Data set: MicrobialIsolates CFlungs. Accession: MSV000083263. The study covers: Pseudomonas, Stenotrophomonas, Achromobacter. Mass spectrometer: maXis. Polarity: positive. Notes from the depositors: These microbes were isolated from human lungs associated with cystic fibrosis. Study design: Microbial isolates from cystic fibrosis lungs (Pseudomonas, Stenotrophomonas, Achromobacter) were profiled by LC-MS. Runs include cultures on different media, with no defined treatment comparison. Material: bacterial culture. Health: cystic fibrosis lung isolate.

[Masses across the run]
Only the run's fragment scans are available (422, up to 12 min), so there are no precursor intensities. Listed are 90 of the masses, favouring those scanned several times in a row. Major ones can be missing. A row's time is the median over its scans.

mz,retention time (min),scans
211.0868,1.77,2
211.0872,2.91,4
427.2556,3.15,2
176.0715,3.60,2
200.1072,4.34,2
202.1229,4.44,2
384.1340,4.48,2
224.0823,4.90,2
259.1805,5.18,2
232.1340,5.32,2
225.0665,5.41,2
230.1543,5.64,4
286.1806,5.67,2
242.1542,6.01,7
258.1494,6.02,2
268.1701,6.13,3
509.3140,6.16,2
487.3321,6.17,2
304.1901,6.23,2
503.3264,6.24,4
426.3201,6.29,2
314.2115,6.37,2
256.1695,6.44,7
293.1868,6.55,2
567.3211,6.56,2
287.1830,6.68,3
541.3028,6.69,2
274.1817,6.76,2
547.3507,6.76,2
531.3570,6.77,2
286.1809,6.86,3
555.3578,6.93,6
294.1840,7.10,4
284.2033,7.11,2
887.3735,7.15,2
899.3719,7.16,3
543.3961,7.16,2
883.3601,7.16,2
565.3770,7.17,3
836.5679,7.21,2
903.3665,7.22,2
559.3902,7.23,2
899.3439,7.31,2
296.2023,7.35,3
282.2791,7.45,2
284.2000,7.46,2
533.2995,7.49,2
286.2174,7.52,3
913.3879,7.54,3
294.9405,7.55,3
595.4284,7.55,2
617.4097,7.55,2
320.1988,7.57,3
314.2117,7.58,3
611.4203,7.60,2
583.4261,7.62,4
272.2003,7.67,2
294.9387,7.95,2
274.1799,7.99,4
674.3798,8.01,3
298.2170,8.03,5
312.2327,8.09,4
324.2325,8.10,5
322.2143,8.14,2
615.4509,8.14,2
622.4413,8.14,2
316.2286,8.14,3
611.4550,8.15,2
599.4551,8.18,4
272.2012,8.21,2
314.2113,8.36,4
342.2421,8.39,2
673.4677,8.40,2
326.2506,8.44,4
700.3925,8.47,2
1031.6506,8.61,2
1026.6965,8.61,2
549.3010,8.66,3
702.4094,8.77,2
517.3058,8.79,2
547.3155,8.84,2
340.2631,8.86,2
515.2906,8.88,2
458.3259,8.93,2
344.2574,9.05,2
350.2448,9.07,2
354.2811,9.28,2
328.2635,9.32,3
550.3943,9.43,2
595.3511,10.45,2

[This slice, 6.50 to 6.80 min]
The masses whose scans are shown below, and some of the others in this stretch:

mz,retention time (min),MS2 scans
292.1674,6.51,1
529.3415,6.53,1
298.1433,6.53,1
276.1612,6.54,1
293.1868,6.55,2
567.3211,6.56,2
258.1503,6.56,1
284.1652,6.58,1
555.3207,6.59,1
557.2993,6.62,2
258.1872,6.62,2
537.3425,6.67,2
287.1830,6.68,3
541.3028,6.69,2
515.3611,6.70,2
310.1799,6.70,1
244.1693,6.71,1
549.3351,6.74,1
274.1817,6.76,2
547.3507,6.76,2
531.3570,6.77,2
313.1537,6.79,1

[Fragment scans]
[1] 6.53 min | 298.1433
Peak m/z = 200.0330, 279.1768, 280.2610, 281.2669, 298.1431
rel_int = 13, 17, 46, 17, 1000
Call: Composition C16H21NNaO3+; not identified further. Another ion of the same compound would help confirm this.

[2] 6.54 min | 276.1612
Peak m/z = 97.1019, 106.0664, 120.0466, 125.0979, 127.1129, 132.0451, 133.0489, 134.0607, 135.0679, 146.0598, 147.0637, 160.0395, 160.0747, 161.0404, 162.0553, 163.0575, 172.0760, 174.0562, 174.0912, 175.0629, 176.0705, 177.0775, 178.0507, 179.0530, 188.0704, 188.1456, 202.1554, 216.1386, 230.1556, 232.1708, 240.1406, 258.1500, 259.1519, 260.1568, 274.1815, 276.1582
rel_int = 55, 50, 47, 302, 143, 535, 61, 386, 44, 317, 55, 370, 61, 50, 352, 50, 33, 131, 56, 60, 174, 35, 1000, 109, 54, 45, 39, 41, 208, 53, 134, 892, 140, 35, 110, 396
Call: Composition C16H22NO3+; not identified further.
Peak formulas, by exact mass: m/z 276.1582 precursor; m/z 258.1500 C16H20NO2+; m/z 240.1406 C16H18NO+; m/z 232.1708 C15H22NO+; m/z 230.1556 C15H20NO+; m/z 216.1386 C14H18NO+; m/z 188.0704 C11H10NO2+; m/z 178.0507 C9H8NO3+; m/z 176.0705 C10H10NO2+; m/z 174.0912 C11H12NO+; m/z 174.0562 C10H8NO2+; m/z 162.0553 C9H8NO2+; m/z 160.0747 C10H10NO+; m/z 160.0395 C9H6NO2+; m/z 146.0598 C9H8NO+; m/z 134.0607 C8H8NO+; m/z 132.0451 C8H6NO+; m/z 127.1129 C8H15O+; m/z 125.0979 C8H13O+; m/z 106.0664 C7H8N+; m/z 97.1019 C7H13+

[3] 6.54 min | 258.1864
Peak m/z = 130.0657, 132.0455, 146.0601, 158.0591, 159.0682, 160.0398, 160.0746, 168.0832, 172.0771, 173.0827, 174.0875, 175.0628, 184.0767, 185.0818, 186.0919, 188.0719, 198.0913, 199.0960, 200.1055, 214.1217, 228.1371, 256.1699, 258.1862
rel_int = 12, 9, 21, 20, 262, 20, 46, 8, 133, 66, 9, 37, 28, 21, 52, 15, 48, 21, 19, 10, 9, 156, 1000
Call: [M+H]+ of C17H23NO; best candidate, uncertain: 2-n-octyl-4-hydroxyquinoline, CCCCCCCCc1cc(=O)c2ccccc2[nH]1. Likely class: Quinolines and derivatives.
Peak formulas, by exact mass: m/z 258.1862 precursor; m/z 200.1055 C13H14NO+; m/z 186.0919 C12H12NO+; m/z 172.0771 C11H10NO+; m/z 160.0746 C10H10NO+; m/z 158.0591 C10H8NO+; m/z 146.0601 C9H8NO+; m/z 130.0657 C9H8N+
Candidates for C17H23NO [M+H]+, with the chance of each: 2-n-octyl-4-hydroxyquinoline, CCCCCCCCc1cc(=O)c2ccccc2[nH]1, p=0.60; 2-(6-methylheptyl)-1H-quinolin-4-one, CC(C)CCCCCc1cc(=O)c2ccccc2[nH]1, p=0.05; 2-(4-methylheptyl)-1H-quinolin-4-one, CCCC(C)CCCc1cc(=O)c2ccccc2[nH]1, p=0.04; something else, p=0.31

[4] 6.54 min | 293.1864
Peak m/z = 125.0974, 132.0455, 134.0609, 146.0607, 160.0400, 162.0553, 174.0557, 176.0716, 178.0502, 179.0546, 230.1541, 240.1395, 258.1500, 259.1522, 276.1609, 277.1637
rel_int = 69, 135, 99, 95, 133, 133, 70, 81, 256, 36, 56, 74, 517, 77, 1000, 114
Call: Likely formula C16H21NO3 ([M+NH4]+, ion C16H25N2O3+).
Peak formulas, by exact mass: m/z 276.1609 C16H22NO3+; m/z 258.1500 C16H20NO2+; m/z 240.1395 C16H18NO+; m/z 230.1541 C15H20NO+; m/z 178.0502 C9H8NO3+; m/z 176.0716 C10H10NO2+; m/z 162.0553 C9H8NO2+; m/z 160.0400 C9H6NO2+; m/z 146.0607 C9H8NO+; m/z 134.0609 C8H8NO+; m/z 132.0455 C8H6NO+; m/z 125.0974 C8H13O+

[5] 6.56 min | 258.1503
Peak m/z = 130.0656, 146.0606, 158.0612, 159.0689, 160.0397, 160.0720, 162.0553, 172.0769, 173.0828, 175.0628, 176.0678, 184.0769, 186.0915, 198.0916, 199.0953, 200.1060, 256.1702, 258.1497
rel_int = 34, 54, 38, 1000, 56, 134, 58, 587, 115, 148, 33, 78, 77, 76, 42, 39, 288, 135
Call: Likely formula C16H19NO2 ([M+H]+, ion C16H20NO2+). Likely class: Quinolines and derivatives.
Peak formulas, by exact mass: m/z 258.1497 precursor; m/z 198.0916 C13H12NO+; m/z 186.0915 C12H12NO+; m/z 184.0769 C12H10NO+; m/z 172.0769 C11H10NO+; m/z 162.0553 C9H8NO2+; m/z 160.0397 C9H6NO2+; m/z 146.0606 C9H8NO+
Candidates for C16H19NO2 [M+H]+, with the chance of each: CC(=O)CCCCCc1cc(=O)c2ccccc2[nH]1 (in silico), p=0.11; O=CCCCCCCc1cc(=O)c2ccccc2[nH]1 (in silico), p=0.04; something else, p=0.85

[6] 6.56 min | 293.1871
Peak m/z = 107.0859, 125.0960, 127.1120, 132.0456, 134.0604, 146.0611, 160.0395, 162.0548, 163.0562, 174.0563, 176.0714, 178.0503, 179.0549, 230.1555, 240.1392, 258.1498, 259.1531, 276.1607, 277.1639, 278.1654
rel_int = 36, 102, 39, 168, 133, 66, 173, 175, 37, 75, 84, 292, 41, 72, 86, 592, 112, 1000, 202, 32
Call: Likely formula C16H21NO3 ([M+NH4]+, ion C16H25N2O3+).
Peak formulas, by exact mass: m/z 276.1607 C16H22NO3+; m/z 258.1498 C16H20NO2+; m/z 240.1392 C16H18NO+; m/z 230.1555 C15H20NO+; m/z 178.0503 C9H8NO3+; m/z 176.0714 C10H10NO2+; m/z 162.0548 C9H8NO2+; m/z 160.0395 C9H6NO2+; m/z 146.0611 C9H8NO+; m/z 134.0604 C8H8NO+; m/z 132.0456 C8H6NO+; m/z 125.0960 C8H13O+

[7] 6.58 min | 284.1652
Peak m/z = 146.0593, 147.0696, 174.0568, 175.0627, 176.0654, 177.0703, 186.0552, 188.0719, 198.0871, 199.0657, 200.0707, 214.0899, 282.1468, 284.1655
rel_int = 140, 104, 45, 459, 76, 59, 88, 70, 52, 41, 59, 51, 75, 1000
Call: Ion formula probably C18H22NO2+. This spectrum alone may not be enough to confirm it.
Peak formulas, by exact mass: m/z 284.1655 precursor; m/z 200.0707 C12H10NO2+; m/z 188.0719 C11H10NO2+; m/z 186.0552 C11H8NO2+; m/z 174.0568 C10H8NO2+; m/z 146.0593 C9H8NO+

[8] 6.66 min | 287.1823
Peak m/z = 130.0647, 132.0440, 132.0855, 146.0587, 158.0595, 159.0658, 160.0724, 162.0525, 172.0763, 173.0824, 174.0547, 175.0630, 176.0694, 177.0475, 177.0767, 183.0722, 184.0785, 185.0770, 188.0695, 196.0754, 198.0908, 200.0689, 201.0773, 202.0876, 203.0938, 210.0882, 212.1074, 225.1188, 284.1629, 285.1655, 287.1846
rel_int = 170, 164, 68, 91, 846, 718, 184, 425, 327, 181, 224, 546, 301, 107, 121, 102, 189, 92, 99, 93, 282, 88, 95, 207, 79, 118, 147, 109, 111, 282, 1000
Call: Ion formula probably C18H24NO2+. The selected precursor is its M+1 isotope peak.

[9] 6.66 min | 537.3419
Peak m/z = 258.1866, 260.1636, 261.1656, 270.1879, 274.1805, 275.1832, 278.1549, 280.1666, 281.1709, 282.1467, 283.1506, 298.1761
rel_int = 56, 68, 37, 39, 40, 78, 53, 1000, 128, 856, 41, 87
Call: Ion formula probably C34H46N2NaO2+. Another ion of the same compound would help confirm this.
Peak formulas, by exact mass: m/z 298.1761 C17H25NNaO2+; m/z 280.1666 C17H23NNaO+; m/z 278.1549 C19H20NO+; m/z 258.1866 C17H24NO+

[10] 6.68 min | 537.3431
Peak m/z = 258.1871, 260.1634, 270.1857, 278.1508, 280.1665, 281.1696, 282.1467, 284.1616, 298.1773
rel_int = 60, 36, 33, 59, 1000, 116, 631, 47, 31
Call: Composition C34H46N2NaO2+; not identified further. Another ion of the same compound would help confirm this.
Peak formulas, by exact mass: m/z 280.1665 C17H23NNaO+; m/z 278.1508 C17H21NNaO+; m/z 258.1871 C17H24NO+

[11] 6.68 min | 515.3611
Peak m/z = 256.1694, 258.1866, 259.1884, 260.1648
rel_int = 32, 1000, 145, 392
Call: Composition C34H47N2O2+; not identified further.
Peak formulas, by exact mass: m/z 260.1648 C16H22NO2+; m/z 258.1866 C17H24NO+

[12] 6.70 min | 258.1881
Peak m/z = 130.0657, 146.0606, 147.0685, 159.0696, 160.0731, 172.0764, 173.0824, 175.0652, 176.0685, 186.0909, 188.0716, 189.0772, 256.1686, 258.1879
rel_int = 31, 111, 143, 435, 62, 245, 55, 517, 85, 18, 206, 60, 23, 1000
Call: Composition C17H24NO+; not identified further.

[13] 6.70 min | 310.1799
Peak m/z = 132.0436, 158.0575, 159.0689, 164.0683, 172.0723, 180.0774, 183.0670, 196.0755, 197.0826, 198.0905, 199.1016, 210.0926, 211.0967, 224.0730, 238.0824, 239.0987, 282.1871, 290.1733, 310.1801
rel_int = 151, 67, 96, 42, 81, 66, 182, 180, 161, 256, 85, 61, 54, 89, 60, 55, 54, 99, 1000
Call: Ion formula probably C20H24NO2+.
Peak formulas, by exact mass: m/z 310.1801 precursor; m/z 282.1871 C19H24NO+; m/z 224.0730 C14H10NO2+; m/z 210.0926 C14H12NO+; m/z 198.0905 C13H12NO+; m/z 196.0755 C13H10NO+; m/z 132.0436 C8H6NO+

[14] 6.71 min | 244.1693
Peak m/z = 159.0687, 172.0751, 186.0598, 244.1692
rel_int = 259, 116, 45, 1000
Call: Likely formula C16H21NO ([M+H]+, ion C16H22NO+).
Peak formulas, by exact mass: m/z 244.1692 precursor; m/z 172.0751 C11H10NO+
Candidates, with the chance of each: HHQ, CCCCCCCc1cc(=O)c2ccccc2[nH]1 as [M+H]+, p=0.43; 2-(5-methylhexyl)-1H-quinolin-4-one, CC(C)CCCCc1cc(=O)c2ccccc2[nH]1 as [M+H]+, p=0.06; Bufuralol, CCc1cccc2cc(C(O)CNC(C)(C)C)oc12 as [M+H-H2O]+, p=0.04; something else, p=0.47

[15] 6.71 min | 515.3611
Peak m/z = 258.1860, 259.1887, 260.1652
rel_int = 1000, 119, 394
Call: Composition C34H47N2O2+; not identified further.
Peak formulas, by exact mass: m/z 260.1652 C16H22NO2+; m/z 258.1860 C17H24NO+

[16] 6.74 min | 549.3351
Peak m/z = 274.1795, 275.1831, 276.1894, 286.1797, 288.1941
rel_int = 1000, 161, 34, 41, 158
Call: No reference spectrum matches. No confident formula.

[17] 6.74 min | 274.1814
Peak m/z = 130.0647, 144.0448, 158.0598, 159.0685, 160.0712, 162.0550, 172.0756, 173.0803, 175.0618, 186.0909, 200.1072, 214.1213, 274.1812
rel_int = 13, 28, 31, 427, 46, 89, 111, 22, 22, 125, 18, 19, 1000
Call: Composition C17H24NO2+; not identified further. Likely class: Quinolines and derivatives.
Peak formulas, by exact mass: m/z 274.1812 precursor; m/z 214.1213 C14H16NO+; m/z 200.1072 C13H14NO+; m/z 186.0909 C12H12NO+; m/z 172.0756 C11H10NO+; m/z 162.0550 C9H8NO2+; m/z 158.0598 C10H8NO+; m/z 144.0448 C9H6NO+

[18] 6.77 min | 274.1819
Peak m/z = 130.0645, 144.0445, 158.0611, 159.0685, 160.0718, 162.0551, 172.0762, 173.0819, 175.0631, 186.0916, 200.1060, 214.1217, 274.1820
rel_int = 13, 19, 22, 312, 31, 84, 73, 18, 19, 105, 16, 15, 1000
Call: Level 3: related to the [M+H]+ ion of 2-Nonylquinolin-4(1h)-One, CCCCCCCCCc1cc(=O)c2ccccc2[nH]1, with +O -CH2 (+1.9793 Da). Formula C17H23NO2, [M+H]+. The scaffold is a hypothesis.
Peak formulas, by exact mass: m/z 274.1820 precursor; m/z 214.1217 C14H16NO+; m/z 186.0916 C12H12NO+; m/z 172.0762 C11H10NO+; m/z 162.0551 C9H8NO2+; m/z 158.0611 C10H8NO+; m/z 130.0645 C9H8N+

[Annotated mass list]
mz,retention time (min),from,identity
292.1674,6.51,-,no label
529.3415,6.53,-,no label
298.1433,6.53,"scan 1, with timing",probably [M+Na]+ of the molecule that gives 293.1868 (C16H21NO3)
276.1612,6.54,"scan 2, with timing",probably [M+H]+ of the molecule that gives 293.1868 (C16H21NO3)
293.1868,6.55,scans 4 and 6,probably C16H21NO3 [M+NH4]+
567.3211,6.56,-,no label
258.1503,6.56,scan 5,probably C16H19NO2 [M+H]+
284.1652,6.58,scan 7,tentatively C18H22NO2+
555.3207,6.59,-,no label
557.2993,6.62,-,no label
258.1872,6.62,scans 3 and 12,"tentatively 2-n-octyl-4-hydroxyquinoline, C17H23NO [M+H]+"
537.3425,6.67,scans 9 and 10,tentatively C34H46N2NaO2+
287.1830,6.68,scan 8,perhaps an isotope peak of C18H24NO2+
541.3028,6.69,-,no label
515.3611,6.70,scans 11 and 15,C34H47N2O2+
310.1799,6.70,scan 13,tentatively C20H24NO2+
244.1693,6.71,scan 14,probably C16H21NO [M+H]+
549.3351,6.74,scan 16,no label
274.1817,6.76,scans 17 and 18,probably C17H23NO2 [M+H]+
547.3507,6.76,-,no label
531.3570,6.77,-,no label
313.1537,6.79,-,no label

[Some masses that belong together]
- At 6.55 min, 3 masses probably come from one molecule, C16H21NO3: 293.1868 [M+NH4]+, 276.1612 [M+H]+ and 298.1433 [M+Na]+.